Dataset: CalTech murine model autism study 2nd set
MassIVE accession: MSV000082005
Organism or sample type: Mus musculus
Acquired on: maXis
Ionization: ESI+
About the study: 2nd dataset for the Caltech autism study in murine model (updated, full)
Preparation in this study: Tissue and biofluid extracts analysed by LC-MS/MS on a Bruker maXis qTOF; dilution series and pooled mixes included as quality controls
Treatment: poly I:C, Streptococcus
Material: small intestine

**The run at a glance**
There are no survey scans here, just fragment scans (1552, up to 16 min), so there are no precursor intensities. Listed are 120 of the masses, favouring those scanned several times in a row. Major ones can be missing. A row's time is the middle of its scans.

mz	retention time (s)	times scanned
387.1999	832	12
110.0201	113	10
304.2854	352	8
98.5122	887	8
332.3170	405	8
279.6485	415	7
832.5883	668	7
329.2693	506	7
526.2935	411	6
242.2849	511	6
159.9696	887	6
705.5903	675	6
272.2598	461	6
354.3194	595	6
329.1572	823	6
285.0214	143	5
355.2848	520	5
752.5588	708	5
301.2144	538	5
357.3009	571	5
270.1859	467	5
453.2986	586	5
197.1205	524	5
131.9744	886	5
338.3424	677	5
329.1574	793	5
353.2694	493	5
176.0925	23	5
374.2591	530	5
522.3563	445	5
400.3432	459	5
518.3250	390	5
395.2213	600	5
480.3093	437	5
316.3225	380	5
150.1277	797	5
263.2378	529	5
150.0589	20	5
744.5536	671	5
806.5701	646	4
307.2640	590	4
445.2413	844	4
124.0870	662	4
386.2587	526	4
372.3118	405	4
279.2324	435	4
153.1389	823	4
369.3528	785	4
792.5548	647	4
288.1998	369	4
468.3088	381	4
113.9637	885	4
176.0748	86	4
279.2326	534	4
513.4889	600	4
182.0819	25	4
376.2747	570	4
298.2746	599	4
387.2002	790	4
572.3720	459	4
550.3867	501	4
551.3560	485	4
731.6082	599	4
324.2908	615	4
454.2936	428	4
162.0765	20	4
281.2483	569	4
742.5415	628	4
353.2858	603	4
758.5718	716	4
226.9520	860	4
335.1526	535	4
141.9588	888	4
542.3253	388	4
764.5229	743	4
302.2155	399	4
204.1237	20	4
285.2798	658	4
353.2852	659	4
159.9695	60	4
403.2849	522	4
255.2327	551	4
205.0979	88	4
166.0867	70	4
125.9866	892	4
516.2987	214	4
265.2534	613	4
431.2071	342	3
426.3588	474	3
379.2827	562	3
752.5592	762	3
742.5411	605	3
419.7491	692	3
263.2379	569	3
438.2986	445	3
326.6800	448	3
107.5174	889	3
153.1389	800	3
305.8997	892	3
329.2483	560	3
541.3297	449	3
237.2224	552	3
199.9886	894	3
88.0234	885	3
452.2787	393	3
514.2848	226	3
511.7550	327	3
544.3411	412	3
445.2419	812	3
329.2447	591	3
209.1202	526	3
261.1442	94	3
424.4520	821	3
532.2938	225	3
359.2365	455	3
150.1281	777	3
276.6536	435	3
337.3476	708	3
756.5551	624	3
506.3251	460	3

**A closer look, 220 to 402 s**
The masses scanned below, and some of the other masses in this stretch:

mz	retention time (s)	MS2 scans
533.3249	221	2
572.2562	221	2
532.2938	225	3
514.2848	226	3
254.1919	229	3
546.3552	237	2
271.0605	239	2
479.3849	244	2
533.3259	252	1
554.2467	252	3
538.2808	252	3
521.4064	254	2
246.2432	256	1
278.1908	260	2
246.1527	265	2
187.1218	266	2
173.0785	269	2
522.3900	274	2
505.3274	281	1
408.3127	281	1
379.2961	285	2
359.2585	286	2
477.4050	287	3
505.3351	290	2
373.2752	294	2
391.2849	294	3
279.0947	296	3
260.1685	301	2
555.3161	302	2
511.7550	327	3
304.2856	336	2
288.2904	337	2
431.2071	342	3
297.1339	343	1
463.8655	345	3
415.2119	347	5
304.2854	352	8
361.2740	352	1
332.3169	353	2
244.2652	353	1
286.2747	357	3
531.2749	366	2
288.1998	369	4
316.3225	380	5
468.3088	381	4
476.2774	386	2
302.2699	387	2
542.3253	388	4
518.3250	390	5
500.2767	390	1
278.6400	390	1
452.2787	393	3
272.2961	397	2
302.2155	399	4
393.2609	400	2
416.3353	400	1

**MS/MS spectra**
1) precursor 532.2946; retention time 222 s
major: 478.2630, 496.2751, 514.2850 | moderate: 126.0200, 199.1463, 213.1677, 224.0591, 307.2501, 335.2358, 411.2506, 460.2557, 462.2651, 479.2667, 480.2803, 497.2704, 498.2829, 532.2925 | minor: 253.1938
Tentatively CC(CC(O)C(=O)NCCS(=O)(=O)O)C1CCC2C3C(O)CC4CC(O)CCC4(C)C3CC(O)C12C or a related isomer (C26H45NO8S, [M+H]+). (p = 0.50).
Fragment ions: 532.2925 C26H46NO8S+ (precursor) | 514.2850 C26H44NO7S+ loss of H2O | 496.2751 C26H42NO6S+ loss of 2 H2O | 478.2630 C26H40NO5S+ loss of 3 H2O | 335.2358 C24H31O+ | 253.1938 C19H25+ | 224.0591 C7H14NO5S+ | 213.1677 C13H25S+
Possible structures for C26H45NO8S [M+H]+ (probability): 16% CC(CC(O)C(=O)NCCS(=O)(=O)O)C1CCC2C3C(O)CC4CC(O)CCC4(C)C3CC(O)C12C | 3% CC(CC(O)C(=O)NCCS(=O)(=O)O)C1CC(O)C2C3C(O)CC4CC(O)CCC4(C)C3CCC12C | 81% not listed

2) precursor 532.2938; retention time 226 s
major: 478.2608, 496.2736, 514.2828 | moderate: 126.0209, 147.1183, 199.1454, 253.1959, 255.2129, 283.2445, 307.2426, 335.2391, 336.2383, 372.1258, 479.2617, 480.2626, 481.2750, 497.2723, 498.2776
C26H46NO8S+; most likely C26H45NO8S as [M+H]+. No structure assigned. (p = 0.75). Likely class: Steroids and steroid derivatives.
Fragment ions: 514.2828 C26H44NO7S+ loss of H2O | 496.2736 C26H42NO6S+ loss of 2 H2O | 478.2608 C26H40NO5S+ loss of 3 H2O | 336.2383 C16H34NO6+ | 307.2426 C23H31+ | 283.2445 C18H35S+ | 255.2129 C16H31S+ | 253.1959 C19H25+
Possible structures for C26H45NO8S [M+H]+ (probability): 15% CC(CC(O)C(=O)NCCS(=O)(=O)O)C1CCC2C3C(O)CC4CC(O)CCC4(C)C3CC(O)C12C | 3% CC(CC(O)C(=O)NCCS(=O)(=O)O)C1CC(O)C2C3C(O)CC4CC(O)CCC4(C)C3CCC12C | 82% not listed

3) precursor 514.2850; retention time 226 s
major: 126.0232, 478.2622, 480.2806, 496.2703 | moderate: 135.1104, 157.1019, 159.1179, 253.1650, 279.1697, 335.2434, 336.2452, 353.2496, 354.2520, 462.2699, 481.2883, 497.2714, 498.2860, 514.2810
Comes out with scan 1, and together they fit one molecule, C26H45NO8S, as [M+H]+ there and [M+H-H2O]+ here. That would make the ion C26H44NO7S+.

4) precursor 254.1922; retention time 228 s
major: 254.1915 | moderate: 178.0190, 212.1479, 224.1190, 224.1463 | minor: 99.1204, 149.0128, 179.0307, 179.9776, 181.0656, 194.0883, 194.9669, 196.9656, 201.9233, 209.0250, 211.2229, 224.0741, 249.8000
Best ion formula, uncertain: C18H24N+. A better scan would help confirm this.

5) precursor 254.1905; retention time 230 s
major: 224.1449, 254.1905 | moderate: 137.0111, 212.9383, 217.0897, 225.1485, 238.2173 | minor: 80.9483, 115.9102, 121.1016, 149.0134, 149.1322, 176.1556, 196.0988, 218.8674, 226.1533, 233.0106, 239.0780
Best ion formula, uncertain: C18H24N+. (p = 0.73).
Fragment ions: 254.1905 C18H24N+ (precursor) | 224.1449 C16H18N+ loss of C2H6 | 149.1322 C11H17+ | 121.1016 C9H13+

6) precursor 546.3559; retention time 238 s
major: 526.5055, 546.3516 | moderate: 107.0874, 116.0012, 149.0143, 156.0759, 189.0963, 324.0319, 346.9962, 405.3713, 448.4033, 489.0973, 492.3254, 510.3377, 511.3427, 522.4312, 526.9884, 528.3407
Composition C30H48N3O6+; not identified further. A better scan would help confirm this.

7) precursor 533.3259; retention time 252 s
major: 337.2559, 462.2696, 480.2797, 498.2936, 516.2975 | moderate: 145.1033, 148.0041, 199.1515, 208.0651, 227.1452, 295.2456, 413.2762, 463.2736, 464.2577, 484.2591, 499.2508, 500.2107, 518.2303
[M+NH4]+ of C26H45NO7S; probably Taurocholic acid, CC(CCC(=O)NCCS(=O)(=O)O)C1CCC2C3C(O)CC4CC(O)CCC4(C)C3CC(O)C12C or a near isomer. (p = 0.79).
Fragment ions: 516.2975 C26H46NO7S+ loss of NH3 | 480.2797 C26H42NO5S+ loss of 2 H2O + NH3 | 462.2696 C26H40NO4S+ | 413.2762 C22H39NO6+• | 337.2559 C21H37OS+ | 295.2456 C19H35S+ | 227.1452 C13H23OS+ | 208.0651 C7H14NO4S+ | 199.1515 C12H23S+
Possible structures for C26H45NO7S [M+NH4]+ (probability): 20% Taurocholic acid, CC(CCC(=O)NCCS(=O)(=O)O)C1CCC2C3C(O)CC4CC(O)CCC4(C)C3CC(O)C12C | 9% CC(CCC(=O)NCCS(=O)(=O)O)C1CCC2C3(O)CCC4CC(O)CCC4(C)C3CC(O)C12C | 5% CC(CCC(=O)NCCS(=O)(=O)O)C1CCC2C3C(O)CC4CC(O)CCC4(C)C3(O)CCC12C | 5% CC1CC(O)CC2CC(O)C3C(CC(O)C4(C)C(C(C)CCC(=O)NCCS(=O)(=O)O)CCC34)C12 | 4% CC(CCC(=O)NCCS(=O)(=O)O)C1C(O)CC2C3C(O)CC4CC(O)CCC4(C)C3CCC21C | 57% not listed

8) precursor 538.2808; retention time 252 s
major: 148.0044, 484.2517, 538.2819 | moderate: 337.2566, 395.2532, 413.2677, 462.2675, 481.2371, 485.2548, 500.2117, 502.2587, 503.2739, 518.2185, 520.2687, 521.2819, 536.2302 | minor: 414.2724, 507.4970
Comes out with scan 7, and together they fit one molecule, C26H45NO7S, as [M+NH4]+ there and [M+Na]+ here. Level 3: C26H45NO7S | [M+Na]+ | Taurocholic acid or isomer | CC(CCC(O)=NCCS(=O)(=O)O)C1CCC2C3C(O)CC4CC(O)CCC4(C)C3CC(O)C12C The isomer CC(CCC(=O)NCCS(=O)(=O)O)C1C(O)CC2C3C(O)CC4CC(O)CCC4(C)C3CCC21C fits about as well.
Fragment ions: 538.2819 C26H45NNaO7S+ (precursor) | 520.2687 C26H43NNaO6S+ loss of H2O | 148.0044 C2H7NNaO3S+

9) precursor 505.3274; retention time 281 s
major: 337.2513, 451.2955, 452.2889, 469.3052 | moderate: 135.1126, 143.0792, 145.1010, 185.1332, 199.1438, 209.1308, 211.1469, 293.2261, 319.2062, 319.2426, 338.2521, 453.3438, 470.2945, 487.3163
C28H45N2O6+; most likely C28H44N2O6 as [M+H]+. No structure assigned. (p = 0.70). Likely class: Steroids and steroid derivatives.
Fragment ions: 487.3163 C28H43N2O5+ loss of H2O | 469.3052 C28H41N2O4+ loss of 2 H2O | 452.2889 C24H40N2O6+• | 451.2955 C28H39N2O3+ loss of 3 H2O | 337.2513 C24H33O+ | 293.2261 C22H29+ | 211.1469 C16H19+ | 199.1438 C10H19N2O2+ | 185.1332 C14H17+ | 145.1010 C11H13+ | 135.1126 C5H15N2O2+

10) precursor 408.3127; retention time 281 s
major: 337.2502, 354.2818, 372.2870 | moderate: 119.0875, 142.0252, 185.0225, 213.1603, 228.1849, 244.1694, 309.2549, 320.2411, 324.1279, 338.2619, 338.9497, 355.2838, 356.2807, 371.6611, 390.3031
Composition C24H42NO4+; not identified further. A better scan would help confirm this.

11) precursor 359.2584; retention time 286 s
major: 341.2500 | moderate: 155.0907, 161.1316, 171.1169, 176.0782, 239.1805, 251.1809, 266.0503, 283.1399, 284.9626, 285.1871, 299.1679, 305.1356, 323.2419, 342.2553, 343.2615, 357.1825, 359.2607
Composition C23H35O3+; not identified further. (p = 0.98).
Fragment ions: 359.2607 C23H35O3+ (precursor) | 341.2500 C23H33O2+ loss of H2O | 285.1871 C19H25O2+ loss of C4H10O | 239.1805 C18H23+ | 171.1169 C13H15+ | 161.1316 C12H17+

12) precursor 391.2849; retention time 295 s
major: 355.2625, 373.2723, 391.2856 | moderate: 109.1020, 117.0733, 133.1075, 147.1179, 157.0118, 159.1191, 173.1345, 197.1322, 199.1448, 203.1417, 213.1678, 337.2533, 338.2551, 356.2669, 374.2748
Composition C24H39O4+; not identified further. (p = 1.00).
Fragment ions: 391.2856 C24H39O4+ (precursor) | 373.2723 C24H37O3+ loss of H2O | 355.2625 C24H35O2+ loss of 2 H2O | 337.2533 C24H33O+ loss of 3 H2O | 197.1322 C15H17+ | 147.1179 C11H15+ | 109.1020 C8H13+
Possible structures for C24H38O4 [M+H]+ (probability): 7% 3a,7k-chenodeoxy-cholic-acid, CC(CCC(=O)O)C1CCC2C3C(=O)CC4CC(O)CCC4(C)C3CCC12C | 5% 3beta-Hydroxy-11-oxo-5beta-cholan-24-oic Acid, CC(CCC(=O)O)C1CCC2C3CCC4CC(O)CCC4(C)C3C(=O)CC12C | 4% CC(CCC(=O)O)C1CCC2C3CC(=O)C4CC(O)CCC4(C)C3CCC12C | 84% not listed

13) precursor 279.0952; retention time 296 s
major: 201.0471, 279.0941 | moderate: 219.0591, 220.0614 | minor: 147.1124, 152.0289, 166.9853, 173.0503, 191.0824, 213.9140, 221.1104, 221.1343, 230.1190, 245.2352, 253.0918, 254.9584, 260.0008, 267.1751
Tentatively Triphenylphosphine oxide, O=P(c1ccccc1)(c1ccccc1)c1ccccc1 (C18H15OP, [M+H]+).

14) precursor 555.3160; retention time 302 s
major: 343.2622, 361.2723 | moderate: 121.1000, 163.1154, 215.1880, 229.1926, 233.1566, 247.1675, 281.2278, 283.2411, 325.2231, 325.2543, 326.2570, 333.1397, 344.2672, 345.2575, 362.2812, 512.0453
Tentatively CC(CC(=O)O)C1CCC2C3C(O)CC4CC(OC5OC(C(=O)O)C(O)C(O)C5O)CCC4(C)C3CCC12C or a related isomer (C29H46O10, [M+H]+). (p = 0.58).
Fragment ions: 362.2812 C23H38O3+• | 361.2723 C23H37O3+ | 345.2575 C26H33+ | 343.2622 C23H35O2+ | 325.2543 C23H33O+ | 325.2231 C15H33O7+ | 283.2411 C21H31+ | 281.2278 C21H29+
Possible structures for C29H46O10 [M+H]+ (probability): 14% CC(CC(=O)O)C1CCC2C3C(O)CC4CC(OC5OC(C(=O)O)C(O)C(O)C5O)CCC4(C)C3CCC12C | 86% not listed

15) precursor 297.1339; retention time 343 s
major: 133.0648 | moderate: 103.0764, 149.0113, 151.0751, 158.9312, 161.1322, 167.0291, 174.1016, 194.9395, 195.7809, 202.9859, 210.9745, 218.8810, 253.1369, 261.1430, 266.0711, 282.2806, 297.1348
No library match. Candidate ion formulas, none certain: C15H21O6+ 0.14. Precursor loses C6H10O4 to 151.0751. Low-mass fragments fit 161.1322 C12H17+, 103.0764 C5H11O2+.

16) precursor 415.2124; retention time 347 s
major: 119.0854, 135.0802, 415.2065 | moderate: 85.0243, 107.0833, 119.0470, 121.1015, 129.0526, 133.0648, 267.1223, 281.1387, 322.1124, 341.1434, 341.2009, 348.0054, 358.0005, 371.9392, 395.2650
Composition C24H31O6+; not identified further. (p = 0.95).
Fragment ions: 281.1387 C15H21O5+ | 267.1223 C14H19O5+ | 135.0802 C9H11O+ | 133.0648 C9H9O+ | 121.1015 C9H13+ | 119.0854 C9H11+
Possible structures for C24H30O6 [M+H]+ (probability): 7% Dimethyldibenzylidene sorbitol, Cc1ccc(C2OC3COC(c4ccc(C)c(C)c4)OC3C(C(O)CO)O2)cc1C | 5% CCc1ccc(C2OC3COC(c4ccc(CC)cc4)OC3C(C(O)CO)O2)cc1 | 88% not listed

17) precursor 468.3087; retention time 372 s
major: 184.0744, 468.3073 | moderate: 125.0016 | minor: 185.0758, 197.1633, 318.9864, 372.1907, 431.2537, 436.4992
Composition C22H47NO7P+; not identified further. (p = 0.99).
Fragment ions: 468.3073 C22H47NO7P+ (precursor) | 184.0744 C5H15NO4P+

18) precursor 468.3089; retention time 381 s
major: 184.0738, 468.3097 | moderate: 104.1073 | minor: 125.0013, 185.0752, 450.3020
lysophosphatidylcholine; LPC 14:0; C22H46NO7P; [M+H]+. Branching and the place of the chain on the backbone are not determined.
Fragment ions: 468.3097 C22H47NO7P+ (precursor) | 184.0738 C5H15NO4P+ | 104.1073 C5H14NO+

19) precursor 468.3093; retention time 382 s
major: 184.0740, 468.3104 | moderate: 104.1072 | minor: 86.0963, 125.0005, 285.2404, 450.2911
[M+H]+ of LPC 14:0, C22H46NO7P (rule-based lipid annotation).
Fragment ions: 468.3104 C22H47NO7P+ (precursor) | 184.0740 C5H15NO4P+ | 125.0005 C2H6O4P+ | 104.1072 C5H14NO+ | 86.0963 C5H12N+

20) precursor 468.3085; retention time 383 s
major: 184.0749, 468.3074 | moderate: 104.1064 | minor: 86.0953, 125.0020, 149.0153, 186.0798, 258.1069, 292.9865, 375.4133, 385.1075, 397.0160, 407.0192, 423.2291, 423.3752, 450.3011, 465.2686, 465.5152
lysophosphatidylcholine; LPC 14:0; C22H46NO7P; [M+H]+.
Fragment ions: 468.3074 C22H47NO7P+ (precursor) | 450.3011 C22H45NO6P+ loss of H2O | 184.0749 C12H10NO+ | 104.1064 C5H14NO+

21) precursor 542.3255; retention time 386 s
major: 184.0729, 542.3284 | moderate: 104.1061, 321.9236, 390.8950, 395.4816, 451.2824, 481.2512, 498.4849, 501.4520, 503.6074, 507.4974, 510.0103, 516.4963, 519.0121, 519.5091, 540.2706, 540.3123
Lipid: LPC 20:5 (C28H48NO7P, [M+H]+).
Fragment ions: 542.3284 C28H49NO7P+ (precursor) | 451.2824 C22H44O7P+ loss of C6H5N | 184.0729 C5H15NO4P+ | 104.1061 C5H14NO+

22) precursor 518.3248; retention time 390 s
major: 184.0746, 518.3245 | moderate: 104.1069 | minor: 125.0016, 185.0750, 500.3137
Level 3: LPC 18:3 | C26H48NO7P | [M+H]+.
Fragment ions: 518.3245 C26H49NO7P+ (precursor) | 500.3137 C26H47NO6P+ loss of H2O | 184.0746 C5H15NO4P+ | 104.1069 C5H14NO+

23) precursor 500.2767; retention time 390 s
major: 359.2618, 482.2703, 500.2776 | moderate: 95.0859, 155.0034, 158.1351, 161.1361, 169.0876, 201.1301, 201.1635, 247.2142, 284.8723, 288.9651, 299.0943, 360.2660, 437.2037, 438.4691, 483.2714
Level 3: LPE 20:5 | C25H42NO7P | [M+H]+. Double-bond position and branching are not determined.
Fragment ions: 500.2776 C25H43NO7P+ (precursor) | 482.2703 C25H41NO6P+ loss of H2O | 201.1635 C15H21+ | 169.0876 C12H11N+• | 95.0859 C7H11+

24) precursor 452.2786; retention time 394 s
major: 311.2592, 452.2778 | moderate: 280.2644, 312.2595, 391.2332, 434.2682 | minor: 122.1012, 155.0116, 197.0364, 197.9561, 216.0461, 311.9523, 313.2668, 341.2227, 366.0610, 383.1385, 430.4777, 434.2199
lysophosphatidylethanolamine; LPE 16:1; C21H42NO7P; [M+H]+.
Fragment ions: 452.2778 C21H43NO7P+ (precursor) | 434.2682 C21H41NO6P+ loss of H2O | 341.2227 C19H34O3P+ | 311.2592 C19H35O3+ | 280.2644 C18H34NO+ | 197.0364 C9H10O3P+

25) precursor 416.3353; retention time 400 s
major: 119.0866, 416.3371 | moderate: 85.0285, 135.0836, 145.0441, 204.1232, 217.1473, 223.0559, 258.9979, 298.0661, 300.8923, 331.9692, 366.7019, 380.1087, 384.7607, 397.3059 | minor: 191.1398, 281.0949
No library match. Candidate ion formulas, none certain: C23H46NO5+ 0.09. Low-mass fragments fit 119.0866 C9H11+, 85.0285 C4H5O2+.

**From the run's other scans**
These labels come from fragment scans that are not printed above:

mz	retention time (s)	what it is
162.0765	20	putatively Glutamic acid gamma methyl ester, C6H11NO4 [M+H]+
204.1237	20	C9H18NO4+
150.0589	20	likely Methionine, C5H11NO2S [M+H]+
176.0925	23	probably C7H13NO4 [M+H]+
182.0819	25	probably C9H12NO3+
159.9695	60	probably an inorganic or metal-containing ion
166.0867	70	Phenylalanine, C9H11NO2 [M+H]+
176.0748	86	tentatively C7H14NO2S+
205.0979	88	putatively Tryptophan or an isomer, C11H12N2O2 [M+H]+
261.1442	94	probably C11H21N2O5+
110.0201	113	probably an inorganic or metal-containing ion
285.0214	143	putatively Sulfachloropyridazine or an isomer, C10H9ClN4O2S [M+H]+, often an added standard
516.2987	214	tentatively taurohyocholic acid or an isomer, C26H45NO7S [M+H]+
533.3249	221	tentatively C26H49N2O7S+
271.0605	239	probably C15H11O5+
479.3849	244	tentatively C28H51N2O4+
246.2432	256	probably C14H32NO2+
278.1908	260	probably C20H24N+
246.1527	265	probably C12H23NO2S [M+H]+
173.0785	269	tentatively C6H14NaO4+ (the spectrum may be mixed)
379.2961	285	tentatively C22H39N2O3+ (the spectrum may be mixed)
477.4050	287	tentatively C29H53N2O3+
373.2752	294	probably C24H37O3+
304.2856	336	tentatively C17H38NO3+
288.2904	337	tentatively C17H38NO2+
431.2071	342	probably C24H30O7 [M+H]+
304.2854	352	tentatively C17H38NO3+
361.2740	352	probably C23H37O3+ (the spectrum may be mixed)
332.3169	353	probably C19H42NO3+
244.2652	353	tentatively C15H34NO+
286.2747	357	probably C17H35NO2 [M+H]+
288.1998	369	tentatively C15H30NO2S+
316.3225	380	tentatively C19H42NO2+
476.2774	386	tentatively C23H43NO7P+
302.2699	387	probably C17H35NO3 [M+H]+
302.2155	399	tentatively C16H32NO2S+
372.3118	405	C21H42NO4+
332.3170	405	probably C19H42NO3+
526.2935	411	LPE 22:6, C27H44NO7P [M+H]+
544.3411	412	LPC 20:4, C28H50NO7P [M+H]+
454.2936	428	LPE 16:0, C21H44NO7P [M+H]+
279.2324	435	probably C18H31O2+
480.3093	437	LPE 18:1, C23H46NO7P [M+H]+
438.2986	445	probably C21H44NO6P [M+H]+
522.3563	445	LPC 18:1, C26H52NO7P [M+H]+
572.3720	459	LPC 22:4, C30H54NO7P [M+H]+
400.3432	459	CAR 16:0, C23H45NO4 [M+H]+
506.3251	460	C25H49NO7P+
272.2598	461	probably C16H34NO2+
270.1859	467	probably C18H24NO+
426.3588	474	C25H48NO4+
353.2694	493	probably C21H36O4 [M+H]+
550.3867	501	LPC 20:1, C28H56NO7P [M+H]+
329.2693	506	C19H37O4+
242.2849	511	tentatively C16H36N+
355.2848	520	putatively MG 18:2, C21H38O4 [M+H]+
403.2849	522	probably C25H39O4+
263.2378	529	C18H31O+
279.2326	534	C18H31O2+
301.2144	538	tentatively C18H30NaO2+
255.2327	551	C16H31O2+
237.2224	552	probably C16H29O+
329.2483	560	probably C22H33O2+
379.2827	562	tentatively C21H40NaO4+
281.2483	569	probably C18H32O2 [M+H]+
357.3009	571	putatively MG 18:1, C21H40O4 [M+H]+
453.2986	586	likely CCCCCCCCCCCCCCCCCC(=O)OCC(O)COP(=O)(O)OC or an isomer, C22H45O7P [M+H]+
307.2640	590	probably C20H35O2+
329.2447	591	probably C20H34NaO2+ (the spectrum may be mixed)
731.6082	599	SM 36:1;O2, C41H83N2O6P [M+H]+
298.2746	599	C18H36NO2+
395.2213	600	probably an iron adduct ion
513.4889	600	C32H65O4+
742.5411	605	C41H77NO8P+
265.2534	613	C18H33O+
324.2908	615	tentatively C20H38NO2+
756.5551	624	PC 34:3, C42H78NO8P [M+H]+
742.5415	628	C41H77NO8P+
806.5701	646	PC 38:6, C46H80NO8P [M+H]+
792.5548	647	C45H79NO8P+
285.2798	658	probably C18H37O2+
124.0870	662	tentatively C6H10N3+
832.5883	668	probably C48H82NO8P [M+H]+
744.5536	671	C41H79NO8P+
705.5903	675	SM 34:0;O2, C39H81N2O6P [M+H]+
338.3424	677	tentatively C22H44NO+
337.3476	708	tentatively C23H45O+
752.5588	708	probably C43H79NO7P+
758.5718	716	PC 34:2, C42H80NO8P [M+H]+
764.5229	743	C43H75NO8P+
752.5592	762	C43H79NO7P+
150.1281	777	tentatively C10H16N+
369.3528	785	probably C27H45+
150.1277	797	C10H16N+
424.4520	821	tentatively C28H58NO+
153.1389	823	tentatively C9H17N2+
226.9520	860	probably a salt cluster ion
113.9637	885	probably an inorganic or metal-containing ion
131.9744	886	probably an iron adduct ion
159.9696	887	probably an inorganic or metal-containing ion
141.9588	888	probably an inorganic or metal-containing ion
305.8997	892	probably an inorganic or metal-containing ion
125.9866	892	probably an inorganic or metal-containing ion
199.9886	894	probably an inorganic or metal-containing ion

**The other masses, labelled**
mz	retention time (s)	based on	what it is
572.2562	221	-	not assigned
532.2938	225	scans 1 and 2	tentatively CC(CC(O)C(=O)NCCS(=O)(=O)O)C1CCC2C3C(O)CC4CC(O)CCC4(C)C3CC(O)C12C or an isomer, C26H45NO8S [M+H]+
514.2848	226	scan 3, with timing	probably [M+H-H2O]+ of the molecule that gives 532.2938 (C26H45NO8S)
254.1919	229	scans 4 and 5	tentatively C18H24N+
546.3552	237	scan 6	probably C30H48N3O6+
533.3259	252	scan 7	likely Taurocholic acid or an isomer, C26H45NO7S [M+NH4]+
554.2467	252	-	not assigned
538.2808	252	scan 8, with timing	probably [M+Na]+ of the molecule that gives 533.3259 (likely Taurocholic acid or an isomer)
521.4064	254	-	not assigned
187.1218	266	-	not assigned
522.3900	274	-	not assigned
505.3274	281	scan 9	probably C28H44N2O6 [M+H]+
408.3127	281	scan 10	probably C24H42NO4+
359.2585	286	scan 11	C23H35O3+
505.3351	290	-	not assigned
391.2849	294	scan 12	C24H39O4+
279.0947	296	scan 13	tentatively Triphenylphosphine oxide, C18H15OP [M+H]+, usually a lab contaminant
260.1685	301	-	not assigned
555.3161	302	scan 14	tentatively CC(CC(=O)O)C1CCC2C3C(O)CC4CC(OC5OC(C(=O)O)C(O)C(O)C5O)CCC4(C)C3CCC12C or an isomer, C29H46O10 [M+H]+
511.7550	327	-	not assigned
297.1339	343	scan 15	not assigned
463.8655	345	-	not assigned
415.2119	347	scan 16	C24H31O6+
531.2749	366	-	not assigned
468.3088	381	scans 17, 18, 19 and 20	LPC 14:0, C22H46NO7P [M+H]+
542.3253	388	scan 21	LPC 20:5, C28H48NO7P [M+H]+
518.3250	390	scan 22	LPC 18:3, C26H48NO7P [M+H]+
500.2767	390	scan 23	LPE 20:5, C25H42NO7P [M+H]+
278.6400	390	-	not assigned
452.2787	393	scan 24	LPE 16:1, C21H42NO7P [M+H]+
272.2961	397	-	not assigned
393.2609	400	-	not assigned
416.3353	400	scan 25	not assigned
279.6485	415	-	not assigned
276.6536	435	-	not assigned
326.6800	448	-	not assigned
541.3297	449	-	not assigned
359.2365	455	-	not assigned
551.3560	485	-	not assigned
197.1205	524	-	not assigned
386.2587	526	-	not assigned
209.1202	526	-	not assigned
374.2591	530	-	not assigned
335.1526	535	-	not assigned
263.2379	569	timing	probably [M+H-H2O]+ of the molecule that gives 281.2483 (C18H32O2)
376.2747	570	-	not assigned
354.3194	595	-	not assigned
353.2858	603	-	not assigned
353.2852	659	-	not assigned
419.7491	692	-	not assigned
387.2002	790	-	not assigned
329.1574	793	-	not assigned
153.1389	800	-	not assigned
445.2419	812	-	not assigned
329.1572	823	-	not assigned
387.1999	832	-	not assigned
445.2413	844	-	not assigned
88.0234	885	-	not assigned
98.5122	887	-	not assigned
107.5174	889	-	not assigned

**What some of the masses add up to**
- At 225 s, 2 masses probably come from one molecule, tentatively CC(CC(O)C(=O)NCCS(=O)(=O)O)C1CCC2C3C(O)CC4CC(O)CCC4(C)C3CC(O)C12C or an isomer (C26H45NO8S): 532.2938 [M+H]+ and 514.2848 [M+H-H2O]+.
- At 252 s, 2 masses probably come from one molecule, likely Taurocholic acid or an isomer (C26H45NO7S): 533.3259 [M+NH4]+ and 538.2808 [M+Na]+.
- At 569 s, 2 masses probably come from one molecule, C18H32O2: 281.2483 [M+H]+ and 263.2379 [M+H-H2O]+.